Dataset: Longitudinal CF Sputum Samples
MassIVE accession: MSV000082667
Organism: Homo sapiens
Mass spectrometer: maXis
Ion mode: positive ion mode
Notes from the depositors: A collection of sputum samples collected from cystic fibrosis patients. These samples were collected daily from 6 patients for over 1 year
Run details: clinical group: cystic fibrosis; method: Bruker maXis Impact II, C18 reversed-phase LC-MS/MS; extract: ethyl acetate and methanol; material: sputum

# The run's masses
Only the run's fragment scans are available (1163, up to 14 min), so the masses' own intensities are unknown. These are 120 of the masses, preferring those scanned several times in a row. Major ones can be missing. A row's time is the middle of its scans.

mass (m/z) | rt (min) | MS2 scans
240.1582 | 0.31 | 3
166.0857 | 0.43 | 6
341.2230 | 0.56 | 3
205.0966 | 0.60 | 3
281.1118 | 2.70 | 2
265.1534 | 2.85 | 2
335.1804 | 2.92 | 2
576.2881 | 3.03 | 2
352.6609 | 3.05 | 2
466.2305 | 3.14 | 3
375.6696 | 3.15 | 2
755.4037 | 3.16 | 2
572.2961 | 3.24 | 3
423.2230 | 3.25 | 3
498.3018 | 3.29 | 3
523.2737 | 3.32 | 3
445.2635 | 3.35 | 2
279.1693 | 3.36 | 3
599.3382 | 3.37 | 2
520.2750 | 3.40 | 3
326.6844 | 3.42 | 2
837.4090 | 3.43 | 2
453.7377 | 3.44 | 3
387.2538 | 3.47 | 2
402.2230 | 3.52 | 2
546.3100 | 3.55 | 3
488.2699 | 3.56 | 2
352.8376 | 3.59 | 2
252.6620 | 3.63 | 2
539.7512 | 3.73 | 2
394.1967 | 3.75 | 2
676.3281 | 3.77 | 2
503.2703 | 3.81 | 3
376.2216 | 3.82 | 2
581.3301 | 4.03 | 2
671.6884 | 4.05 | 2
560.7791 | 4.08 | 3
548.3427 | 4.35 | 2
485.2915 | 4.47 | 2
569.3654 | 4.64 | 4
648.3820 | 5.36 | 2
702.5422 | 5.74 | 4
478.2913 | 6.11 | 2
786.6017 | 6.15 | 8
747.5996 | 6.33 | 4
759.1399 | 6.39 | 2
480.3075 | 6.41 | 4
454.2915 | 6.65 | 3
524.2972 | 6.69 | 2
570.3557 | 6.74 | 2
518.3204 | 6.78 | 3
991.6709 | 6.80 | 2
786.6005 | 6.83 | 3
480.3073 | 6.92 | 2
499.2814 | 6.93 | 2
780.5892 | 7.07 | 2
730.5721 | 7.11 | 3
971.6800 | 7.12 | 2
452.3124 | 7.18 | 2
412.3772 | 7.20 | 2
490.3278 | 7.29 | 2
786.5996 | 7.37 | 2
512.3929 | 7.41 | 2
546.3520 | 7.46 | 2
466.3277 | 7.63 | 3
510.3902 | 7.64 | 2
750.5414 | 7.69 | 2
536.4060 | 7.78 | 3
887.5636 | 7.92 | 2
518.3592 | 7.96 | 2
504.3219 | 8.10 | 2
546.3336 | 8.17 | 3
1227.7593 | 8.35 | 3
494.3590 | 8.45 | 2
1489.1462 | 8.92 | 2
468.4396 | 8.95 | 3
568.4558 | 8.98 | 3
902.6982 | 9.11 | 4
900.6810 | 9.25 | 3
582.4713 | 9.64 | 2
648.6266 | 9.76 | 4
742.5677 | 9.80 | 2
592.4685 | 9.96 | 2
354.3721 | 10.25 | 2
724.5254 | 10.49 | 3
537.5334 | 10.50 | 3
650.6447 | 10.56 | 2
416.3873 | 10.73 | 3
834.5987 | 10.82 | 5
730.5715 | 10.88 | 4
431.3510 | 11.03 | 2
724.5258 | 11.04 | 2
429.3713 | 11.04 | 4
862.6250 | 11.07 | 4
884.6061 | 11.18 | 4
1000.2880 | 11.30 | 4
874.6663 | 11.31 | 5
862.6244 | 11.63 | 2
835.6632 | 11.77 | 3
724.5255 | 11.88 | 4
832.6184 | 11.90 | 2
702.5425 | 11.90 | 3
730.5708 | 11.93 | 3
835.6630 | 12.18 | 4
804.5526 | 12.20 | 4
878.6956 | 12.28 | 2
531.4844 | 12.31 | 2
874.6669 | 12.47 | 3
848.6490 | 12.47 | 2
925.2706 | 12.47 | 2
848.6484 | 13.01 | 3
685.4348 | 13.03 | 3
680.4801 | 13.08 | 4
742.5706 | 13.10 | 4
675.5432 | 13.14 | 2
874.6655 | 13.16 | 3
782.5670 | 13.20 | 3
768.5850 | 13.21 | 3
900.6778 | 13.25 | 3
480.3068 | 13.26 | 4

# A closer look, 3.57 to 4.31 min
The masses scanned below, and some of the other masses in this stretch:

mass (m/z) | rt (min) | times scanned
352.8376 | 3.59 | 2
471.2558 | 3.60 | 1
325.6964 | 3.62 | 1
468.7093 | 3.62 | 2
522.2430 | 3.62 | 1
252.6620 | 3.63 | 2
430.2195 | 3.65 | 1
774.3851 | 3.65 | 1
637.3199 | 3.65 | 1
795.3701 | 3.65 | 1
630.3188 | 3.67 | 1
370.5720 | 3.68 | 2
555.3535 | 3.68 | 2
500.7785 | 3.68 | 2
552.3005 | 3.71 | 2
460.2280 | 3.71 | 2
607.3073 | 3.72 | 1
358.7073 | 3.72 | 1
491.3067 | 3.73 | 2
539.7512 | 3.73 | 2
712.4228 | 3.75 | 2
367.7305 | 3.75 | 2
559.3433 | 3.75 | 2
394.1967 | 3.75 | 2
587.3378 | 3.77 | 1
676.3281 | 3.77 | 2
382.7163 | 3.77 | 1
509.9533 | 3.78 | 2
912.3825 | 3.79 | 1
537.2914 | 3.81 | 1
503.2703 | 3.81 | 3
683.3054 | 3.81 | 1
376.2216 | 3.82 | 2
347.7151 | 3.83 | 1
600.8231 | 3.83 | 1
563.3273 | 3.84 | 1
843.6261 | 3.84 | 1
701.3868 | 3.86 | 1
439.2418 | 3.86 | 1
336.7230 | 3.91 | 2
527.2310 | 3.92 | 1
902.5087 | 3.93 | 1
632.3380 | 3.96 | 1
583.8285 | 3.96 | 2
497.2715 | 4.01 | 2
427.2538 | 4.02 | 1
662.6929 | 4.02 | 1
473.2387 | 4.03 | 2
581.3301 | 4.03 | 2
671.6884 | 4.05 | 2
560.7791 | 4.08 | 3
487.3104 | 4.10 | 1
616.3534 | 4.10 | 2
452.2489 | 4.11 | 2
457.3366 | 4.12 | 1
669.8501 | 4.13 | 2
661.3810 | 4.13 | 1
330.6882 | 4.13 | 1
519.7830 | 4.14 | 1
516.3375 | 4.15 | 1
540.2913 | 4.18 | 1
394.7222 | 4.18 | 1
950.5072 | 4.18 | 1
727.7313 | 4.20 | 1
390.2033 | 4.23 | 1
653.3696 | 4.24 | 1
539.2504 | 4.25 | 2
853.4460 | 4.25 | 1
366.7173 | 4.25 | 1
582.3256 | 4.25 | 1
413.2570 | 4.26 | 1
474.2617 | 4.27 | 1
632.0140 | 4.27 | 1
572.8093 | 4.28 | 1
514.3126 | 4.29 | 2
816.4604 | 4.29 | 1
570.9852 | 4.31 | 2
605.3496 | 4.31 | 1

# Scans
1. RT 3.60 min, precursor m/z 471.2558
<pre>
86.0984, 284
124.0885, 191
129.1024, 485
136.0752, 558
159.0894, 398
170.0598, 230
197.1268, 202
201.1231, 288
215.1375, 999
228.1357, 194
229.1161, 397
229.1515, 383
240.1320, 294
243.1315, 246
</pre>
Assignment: Tentative composition C20H35N6O7+. This spectrum alone may not be enough to confirm it. Confidence 0.61.
Possible structures for C20H34N6O7 [M+H]+ (probability): CC(C)CC(NC(=O)C(CCC(N)=O)NC(=O)C1CCCN1C(=O)C(N)CC(N)=O)C(=O)O (in silico) (0.06); CCC(C)C(NC(=O)C(CCC(N)=O)NC(=O)C1CCCN1C(=O)C(N)CC(N)=O)C(=O)O (in silico) (0.04); not listed (0.90)
Peak formulas, by exact mass: 129.1024 C6H13N2O+; 136.0752 C8H10NO+; 170.0598 C11H8NO+; 197.1268 C10H17N2O2+; 201.1231 C9H17N2O3+; 215.1375 C10H19N2O3+; 229.1161 C8H15N5O3+•; 240.1320 C9H16N6O2+•; 243.1315 C9H17N5O3+•

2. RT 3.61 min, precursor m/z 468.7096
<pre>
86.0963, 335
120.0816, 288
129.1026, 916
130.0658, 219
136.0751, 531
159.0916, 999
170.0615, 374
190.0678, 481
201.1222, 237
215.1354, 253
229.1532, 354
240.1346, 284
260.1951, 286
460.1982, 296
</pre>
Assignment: By mass alone: 136.0751 C8H10NO+, 86.0963 C5H12N+. Formula: undetermined. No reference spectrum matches.

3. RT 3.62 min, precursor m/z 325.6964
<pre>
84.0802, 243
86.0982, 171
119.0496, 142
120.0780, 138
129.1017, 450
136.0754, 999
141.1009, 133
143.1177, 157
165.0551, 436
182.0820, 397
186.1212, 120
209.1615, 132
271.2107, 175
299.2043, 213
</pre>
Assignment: By mass alone: 84.0802 C5H10N+. Formula: undetermined. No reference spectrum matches.

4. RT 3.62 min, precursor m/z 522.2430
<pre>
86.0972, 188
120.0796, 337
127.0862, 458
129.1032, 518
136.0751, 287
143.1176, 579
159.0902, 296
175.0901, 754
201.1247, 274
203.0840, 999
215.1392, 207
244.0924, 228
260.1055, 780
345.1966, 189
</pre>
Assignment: By mass alone: 143.1176 C7H15N2O+, 136.0751 C8H10NO+, 127.0862 C6H11N2O+. Formula: undetermined. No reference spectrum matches.

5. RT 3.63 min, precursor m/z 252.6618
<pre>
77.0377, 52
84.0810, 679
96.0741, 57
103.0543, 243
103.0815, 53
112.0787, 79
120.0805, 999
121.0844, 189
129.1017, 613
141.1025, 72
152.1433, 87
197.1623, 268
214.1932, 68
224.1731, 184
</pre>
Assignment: Formula: undetermined. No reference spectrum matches.

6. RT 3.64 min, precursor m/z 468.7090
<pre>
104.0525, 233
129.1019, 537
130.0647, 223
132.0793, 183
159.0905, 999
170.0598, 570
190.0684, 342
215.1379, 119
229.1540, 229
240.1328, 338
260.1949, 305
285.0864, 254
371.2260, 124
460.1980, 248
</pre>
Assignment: By mass alone: 159.0905 C10H11N2+, 130.0647 C9H8N+, 129.1019 C6H13N2O+. Formula: undetermined. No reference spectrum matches.

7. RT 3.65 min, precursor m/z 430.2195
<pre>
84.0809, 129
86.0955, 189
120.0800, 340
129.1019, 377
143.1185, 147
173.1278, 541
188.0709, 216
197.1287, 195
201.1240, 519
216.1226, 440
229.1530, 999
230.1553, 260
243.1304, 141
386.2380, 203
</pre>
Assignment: By mass alone: 173.1278 C8H17N2O2+, 129.1019 C6H13N2O+, 120.0800 C8H10N+, 86.0955 C5H12N+, 84.0809 C5H10N+. Formula: undetermined. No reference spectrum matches.

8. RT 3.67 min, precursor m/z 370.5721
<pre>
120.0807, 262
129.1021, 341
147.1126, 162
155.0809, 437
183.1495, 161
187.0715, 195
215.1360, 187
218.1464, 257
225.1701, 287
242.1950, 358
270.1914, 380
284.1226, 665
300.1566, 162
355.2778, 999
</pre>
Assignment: By mass alone: 155.0809 C7H11N2O2+, 147.1126 C6H15N2O2+, 129.1021 C6H13N2O+, 120.0807 C8H10N+. Formula: undetermined. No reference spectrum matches.

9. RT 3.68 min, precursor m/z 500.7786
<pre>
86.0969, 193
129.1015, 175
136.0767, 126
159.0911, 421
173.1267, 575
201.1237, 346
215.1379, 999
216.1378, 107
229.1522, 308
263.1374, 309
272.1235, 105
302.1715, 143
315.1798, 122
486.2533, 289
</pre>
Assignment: By mass alone: 159.0911 C10H11N2+, 129.1015 C6H13N2O+. Formula: undetermined. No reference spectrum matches.

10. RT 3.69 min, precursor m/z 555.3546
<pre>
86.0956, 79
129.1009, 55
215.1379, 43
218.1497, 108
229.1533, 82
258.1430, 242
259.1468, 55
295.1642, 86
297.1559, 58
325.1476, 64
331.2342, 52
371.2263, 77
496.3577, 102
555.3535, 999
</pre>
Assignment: By mass alone: 86.0956 C5H12N+. Formula: undetermined. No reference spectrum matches.

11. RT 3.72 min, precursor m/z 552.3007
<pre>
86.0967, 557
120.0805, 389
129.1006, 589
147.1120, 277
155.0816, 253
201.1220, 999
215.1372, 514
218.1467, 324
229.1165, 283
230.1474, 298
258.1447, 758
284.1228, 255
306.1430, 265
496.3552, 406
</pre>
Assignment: Tentative composition C26H42N5O8+. Confidence 0.56.
Peak formulas, by exact mass: 86.0967 C5H12N+; 120.0805 C8H10N+; 147.1120 C6H15N2O2+; 155.0816 C7H11N2O2+; 201.1220 C9H17N2O3+; 229.1165 C10H17N2O4+; 258.1447 C11H20N3O4+; 284.1228 C12H18N3O5+; 306.1430 C15H20N3O4+

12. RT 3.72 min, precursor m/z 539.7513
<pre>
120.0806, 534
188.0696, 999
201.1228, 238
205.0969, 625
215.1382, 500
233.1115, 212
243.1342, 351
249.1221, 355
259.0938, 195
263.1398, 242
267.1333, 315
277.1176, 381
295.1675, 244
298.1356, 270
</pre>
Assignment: By mass alone: 120.0806 C8H10N+. Formula: undetermined. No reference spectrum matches.

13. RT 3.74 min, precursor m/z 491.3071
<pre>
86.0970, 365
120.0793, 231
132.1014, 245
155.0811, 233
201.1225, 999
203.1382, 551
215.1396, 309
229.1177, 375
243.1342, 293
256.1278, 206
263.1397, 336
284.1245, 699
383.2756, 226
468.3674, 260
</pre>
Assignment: By mass alone: 155.0811 C7H11N2O2+, 132.1014 C6H14NO2+. Formula: undetermined. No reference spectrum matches.

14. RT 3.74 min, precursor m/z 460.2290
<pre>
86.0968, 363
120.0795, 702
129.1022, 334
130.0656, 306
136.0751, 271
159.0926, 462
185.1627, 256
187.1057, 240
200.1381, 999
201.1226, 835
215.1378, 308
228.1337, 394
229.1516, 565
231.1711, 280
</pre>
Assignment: By mass alone: 136.0751 C8H10NO+, 129.1022 C6H13N2O+. Formula: undetermined. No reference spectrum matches.

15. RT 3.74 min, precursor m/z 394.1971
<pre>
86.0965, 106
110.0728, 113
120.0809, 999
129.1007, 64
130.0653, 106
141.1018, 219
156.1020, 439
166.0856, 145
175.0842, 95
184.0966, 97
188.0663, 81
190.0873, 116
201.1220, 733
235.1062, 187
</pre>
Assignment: [M+H]+ of C19H27N3O6; a weak lead is Leu-Phe-Asp, CC(C)CC(N)C(=O)NC(Cc1ccccc1)C(=O)NC(CC(=O)O)C(=O)O or something close to it. Confidence 0.52.
Peak formulas, by exact mass: 86.0965 C5H12N+; 120.0809 C8H10N+; 129.1007 C6H13N2O+; 130.0653 C9H8N+; 141.1018 C7H13N2O+; 156.1020 C8H14NO2+; 166.0856 C9H12NO2+; 184.0966 C9H14NO3+; 188.0663 C6H10N3O4+; 201.1220 C9H17N2O3+; 235.1062 C12H15N2O3+

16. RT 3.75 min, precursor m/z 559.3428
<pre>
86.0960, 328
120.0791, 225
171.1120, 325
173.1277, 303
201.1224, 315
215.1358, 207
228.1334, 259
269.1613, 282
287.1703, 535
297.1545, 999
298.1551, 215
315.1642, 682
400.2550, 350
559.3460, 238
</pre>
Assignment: Ion C25H47N6O8+, likely [M+H]+ of C25H46N6O8; structure open. Confidence 0.93. Likely class: Carboxylic acids and derivatives.
Peak formulas, by exact mass: 86.0960 C5H12N+; 171.1120 C8H15N2O2+; 173.1277 C8H17N2O2+; 201.1224 C9H17N2O3+; 228.1334 C10H18N3O3+; 269.1613 C14H23NO4+•; 287.1703 C12H23N4O4+; 297.1545 C13H21N4O4+; 315.1642 C13H23N4O5+; 559.3460 C25H47N6O8+ precursor

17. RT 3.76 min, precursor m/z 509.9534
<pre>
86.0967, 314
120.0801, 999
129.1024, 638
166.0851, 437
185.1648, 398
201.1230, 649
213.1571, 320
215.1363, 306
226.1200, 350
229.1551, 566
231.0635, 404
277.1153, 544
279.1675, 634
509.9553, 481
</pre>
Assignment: By mass alone: 120.0801 C8H10N+. Formula: undetermined. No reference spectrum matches.

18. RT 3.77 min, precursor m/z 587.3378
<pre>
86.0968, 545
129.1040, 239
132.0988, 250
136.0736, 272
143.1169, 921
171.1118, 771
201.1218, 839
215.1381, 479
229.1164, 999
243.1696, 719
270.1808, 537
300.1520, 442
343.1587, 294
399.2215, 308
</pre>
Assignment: Tentative composition C26H47N6O9+. Confidence 0.57.
Peak formulas, by exact mass: 86.0968 C5H12N+; 136.0736 C6H8N4+•; 143.1169 C7H15N2O+; 171.1118 C8H15N2O2+; 201.1218 C9H17N2O3+; 215.1381 C10H19N2O3+; 243.1696 C12H23N2O3+; 270.1808 C13H24N3O3+; 343.1587 C14H23N4O6+; 399.2215 C18H31N4O6+

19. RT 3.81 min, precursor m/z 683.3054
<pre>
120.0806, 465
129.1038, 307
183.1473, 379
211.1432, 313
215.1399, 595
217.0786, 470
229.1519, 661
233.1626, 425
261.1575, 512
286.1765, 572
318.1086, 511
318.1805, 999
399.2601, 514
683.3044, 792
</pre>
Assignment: By mass alone: 120.0806 C8H10N+. Formula: undetermined. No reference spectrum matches.

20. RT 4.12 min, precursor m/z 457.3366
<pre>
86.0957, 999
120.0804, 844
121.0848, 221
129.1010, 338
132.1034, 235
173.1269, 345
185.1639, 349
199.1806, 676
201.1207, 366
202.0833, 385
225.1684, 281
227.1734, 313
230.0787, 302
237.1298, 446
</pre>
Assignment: Tentative composition C23H45N4O5+. A better scan would help confirm this. Confidence 0.70.
Peak formulas, by exact mass: 86.0957 C5H12N+; 120.0804 C8H10N+; 129.1010 C6H13N2O+; 173.1269 C8H17N2O2+; 185.1639 C10H21N2O+; 199.1806 C11H23N2O+

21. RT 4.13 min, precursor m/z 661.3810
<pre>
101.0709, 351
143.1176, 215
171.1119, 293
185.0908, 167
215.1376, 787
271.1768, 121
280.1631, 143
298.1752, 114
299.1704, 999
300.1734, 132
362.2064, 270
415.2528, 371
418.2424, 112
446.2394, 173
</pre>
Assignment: By mass alone: 171.1119 C8H15N2O2+, 143.1176 C7H15N2O+, 101.0709 C4H9N2O+. Formula: undetermined. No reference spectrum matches.

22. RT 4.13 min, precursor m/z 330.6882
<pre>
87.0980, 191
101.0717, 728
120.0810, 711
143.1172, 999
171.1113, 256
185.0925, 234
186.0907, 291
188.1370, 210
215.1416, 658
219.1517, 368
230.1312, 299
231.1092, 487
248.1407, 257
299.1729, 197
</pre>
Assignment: Formula: undetermined. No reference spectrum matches.

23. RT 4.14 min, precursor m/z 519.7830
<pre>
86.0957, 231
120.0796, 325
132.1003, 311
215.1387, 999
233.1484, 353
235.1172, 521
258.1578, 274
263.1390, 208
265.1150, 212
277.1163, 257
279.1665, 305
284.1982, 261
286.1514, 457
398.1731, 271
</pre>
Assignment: By mass alone: 86.0957 C5H12N+. Formula: undetermined. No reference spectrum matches.

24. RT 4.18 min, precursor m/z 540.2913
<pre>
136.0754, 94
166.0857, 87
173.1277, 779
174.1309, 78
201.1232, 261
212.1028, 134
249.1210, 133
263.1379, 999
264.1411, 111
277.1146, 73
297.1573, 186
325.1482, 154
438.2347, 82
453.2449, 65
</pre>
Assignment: By mass alone: 173.1277 C8H17N2O2+, 166.0857 C9H12NO2+, 136.0754 C8H10NO+. Formula: undetermined. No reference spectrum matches.

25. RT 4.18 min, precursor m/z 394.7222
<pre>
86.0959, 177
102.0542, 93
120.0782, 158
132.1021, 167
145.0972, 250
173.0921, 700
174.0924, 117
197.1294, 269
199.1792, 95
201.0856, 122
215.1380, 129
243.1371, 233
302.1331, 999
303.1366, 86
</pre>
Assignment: By mass alone: 102.0542 C4H8NO2+, 86.0959 C5H12N+. Formula: undetermined. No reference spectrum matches.

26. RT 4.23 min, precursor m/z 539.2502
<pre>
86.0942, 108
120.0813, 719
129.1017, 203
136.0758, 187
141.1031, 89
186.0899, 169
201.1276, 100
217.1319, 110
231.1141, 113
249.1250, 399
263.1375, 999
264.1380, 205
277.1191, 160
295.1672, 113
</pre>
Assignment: Tentative composition C28H35N4O7+. A better scan would help confirm this. Confidence 0.75.
Peak formulas, by exact mass: 129.1017 C6H13N2O+; 136.0758 C8H10NO+; 186.0899 C12H12NO+; 217.1319 C13H17N2O+; 249.1250 C16H15N3+•; 263.1375 C14H19N2O3+; 277.1191 C17H15N3O+•; 295.1672 C20H23O2+

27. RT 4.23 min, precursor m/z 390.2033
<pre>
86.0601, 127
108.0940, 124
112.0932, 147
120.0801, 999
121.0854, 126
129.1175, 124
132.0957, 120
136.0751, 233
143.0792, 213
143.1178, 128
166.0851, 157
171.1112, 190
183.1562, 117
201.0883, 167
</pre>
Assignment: By mass alone: 143.1178 C7H15N2O+, 136.0751 C8H10NO+, 120.0801 C8H10N+, 86.0601 C4H8NO+. Formula: undetermined. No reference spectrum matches.

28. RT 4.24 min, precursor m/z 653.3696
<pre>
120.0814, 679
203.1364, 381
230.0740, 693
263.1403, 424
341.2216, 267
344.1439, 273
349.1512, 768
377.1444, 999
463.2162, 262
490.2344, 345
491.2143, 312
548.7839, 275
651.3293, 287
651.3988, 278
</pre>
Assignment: Formula: undetermined. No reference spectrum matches.

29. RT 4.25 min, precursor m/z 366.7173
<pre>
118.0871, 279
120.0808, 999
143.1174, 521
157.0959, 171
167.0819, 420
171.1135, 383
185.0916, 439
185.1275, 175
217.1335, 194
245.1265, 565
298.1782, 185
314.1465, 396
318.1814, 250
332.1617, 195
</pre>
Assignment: By mass alone: 143.1174 C7H15N2O+, 120.0808 C8H10N+. Formula: undetermined. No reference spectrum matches.

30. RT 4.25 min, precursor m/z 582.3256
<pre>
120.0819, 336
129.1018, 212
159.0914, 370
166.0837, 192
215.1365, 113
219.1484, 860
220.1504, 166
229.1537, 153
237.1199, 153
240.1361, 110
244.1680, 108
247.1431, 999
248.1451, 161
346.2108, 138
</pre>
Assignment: By mass alone: 159.0914 C10H11N2+, 129.1018 C6H13N2O+. Formula: undetermined. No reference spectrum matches.

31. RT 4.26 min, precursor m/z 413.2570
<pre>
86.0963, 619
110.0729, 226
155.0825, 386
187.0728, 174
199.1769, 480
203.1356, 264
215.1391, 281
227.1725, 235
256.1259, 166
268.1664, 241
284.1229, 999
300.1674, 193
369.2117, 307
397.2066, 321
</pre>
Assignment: By mass alone: 86.0963 C5H12N+. Formula: undetermined. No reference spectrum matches.

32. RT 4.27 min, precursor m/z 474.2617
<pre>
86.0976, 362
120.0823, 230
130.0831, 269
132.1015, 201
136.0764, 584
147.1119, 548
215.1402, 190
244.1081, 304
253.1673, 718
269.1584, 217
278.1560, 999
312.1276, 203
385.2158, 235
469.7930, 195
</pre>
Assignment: By mass alone: 147.1119 C6H15N2O2+, 132.1015 C6H14NO2+. Formula: undetermined. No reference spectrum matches.

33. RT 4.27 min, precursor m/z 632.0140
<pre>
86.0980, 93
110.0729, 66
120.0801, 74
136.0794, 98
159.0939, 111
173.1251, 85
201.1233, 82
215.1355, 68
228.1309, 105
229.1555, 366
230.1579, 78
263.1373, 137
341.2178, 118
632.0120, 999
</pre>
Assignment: By mass alone: 120.0801 C8H10N+. Formula: undetermined. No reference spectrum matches.

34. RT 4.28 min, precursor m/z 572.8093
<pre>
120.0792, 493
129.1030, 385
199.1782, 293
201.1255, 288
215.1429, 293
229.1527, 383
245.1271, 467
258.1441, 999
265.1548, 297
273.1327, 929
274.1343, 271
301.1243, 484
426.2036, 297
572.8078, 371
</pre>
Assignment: Formula: undetermined. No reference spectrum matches.

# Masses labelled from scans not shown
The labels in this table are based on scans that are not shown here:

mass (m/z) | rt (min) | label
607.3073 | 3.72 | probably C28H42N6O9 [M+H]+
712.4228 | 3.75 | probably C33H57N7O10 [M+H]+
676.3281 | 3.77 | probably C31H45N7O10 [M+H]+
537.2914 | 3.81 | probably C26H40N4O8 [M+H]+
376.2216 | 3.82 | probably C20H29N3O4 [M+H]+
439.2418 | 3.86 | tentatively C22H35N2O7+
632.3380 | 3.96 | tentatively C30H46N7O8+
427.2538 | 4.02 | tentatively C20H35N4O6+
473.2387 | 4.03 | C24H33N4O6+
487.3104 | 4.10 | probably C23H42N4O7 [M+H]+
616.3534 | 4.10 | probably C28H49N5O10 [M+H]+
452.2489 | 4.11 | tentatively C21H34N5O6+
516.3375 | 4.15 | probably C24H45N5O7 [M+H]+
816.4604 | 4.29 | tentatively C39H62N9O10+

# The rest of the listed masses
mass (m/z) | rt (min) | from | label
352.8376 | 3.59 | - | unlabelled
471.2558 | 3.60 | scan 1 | tentatively C20H35N6O7+
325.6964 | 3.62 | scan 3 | unlabelled
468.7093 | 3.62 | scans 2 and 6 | unlabelled
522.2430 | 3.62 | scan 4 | unlabelled
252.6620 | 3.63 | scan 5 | unlabelled
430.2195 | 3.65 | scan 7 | unlabelled
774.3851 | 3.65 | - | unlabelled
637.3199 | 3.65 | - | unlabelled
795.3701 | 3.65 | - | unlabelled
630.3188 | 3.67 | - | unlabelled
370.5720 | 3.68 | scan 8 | unlabelled
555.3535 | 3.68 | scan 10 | unlabelled
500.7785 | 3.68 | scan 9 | unlabelled
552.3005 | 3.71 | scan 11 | tentatively C26H42N5O8+
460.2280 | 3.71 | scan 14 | unlabelled
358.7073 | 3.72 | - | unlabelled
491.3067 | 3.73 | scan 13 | unlabelled
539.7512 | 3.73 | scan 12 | unlabelled
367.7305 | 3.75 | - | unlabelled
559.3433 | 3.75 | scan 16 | probably C25H46N6O8 [M+H]+
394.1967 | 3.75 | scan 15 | tentatively Leu-Phe-Asp or an isomer, C19H27N3O6 [M+H]+
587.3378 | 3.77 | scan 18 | tentatively C26H47N6O9+
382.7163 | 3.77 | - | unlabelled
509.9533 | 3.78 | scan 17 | unlabelled
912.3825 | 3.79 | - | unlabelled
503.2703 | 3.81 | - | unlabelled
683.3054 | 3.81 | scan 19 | unlabelled
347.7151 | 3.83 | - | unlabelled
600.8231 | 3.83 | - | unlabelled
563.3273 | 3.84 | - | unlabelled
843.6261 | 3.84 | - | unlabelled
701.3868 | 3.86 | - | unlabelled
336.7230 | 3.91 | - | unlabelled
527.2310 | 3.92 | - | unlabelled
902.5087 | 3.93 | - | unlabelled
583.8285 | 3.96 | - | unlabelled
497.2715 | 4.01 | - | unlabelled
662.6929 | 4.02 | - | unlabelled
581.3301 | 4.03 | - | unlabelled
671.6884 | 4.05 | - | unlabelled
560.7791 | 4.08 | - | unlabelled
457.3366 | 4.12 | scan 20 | tentatively C23H45N4O5+
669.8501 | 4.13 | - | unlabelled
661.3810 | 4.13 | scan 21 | unlabelled
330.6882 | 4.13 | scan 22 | unlabelled
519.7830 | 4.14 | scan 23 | unlabelled
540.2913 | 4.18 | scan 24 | unlabelled
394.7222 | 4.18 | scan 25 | unlabelled
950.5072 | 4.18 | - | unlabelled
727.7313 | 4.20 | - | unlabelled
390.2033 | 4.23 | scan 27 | unlabelled
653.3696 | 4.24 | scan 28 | unlabelled
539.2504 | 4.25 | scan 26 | tentatively C28H35N4O7+
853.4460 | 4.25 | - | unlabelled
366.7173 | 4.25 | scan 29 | unlabelled
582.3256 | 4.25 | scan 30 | unlabelled
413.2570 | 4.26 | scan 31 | unlabelled
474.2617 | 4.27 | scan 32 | unlabelled
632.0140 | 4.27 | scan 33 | unlabelled
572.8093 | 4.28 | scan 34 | unlabelled
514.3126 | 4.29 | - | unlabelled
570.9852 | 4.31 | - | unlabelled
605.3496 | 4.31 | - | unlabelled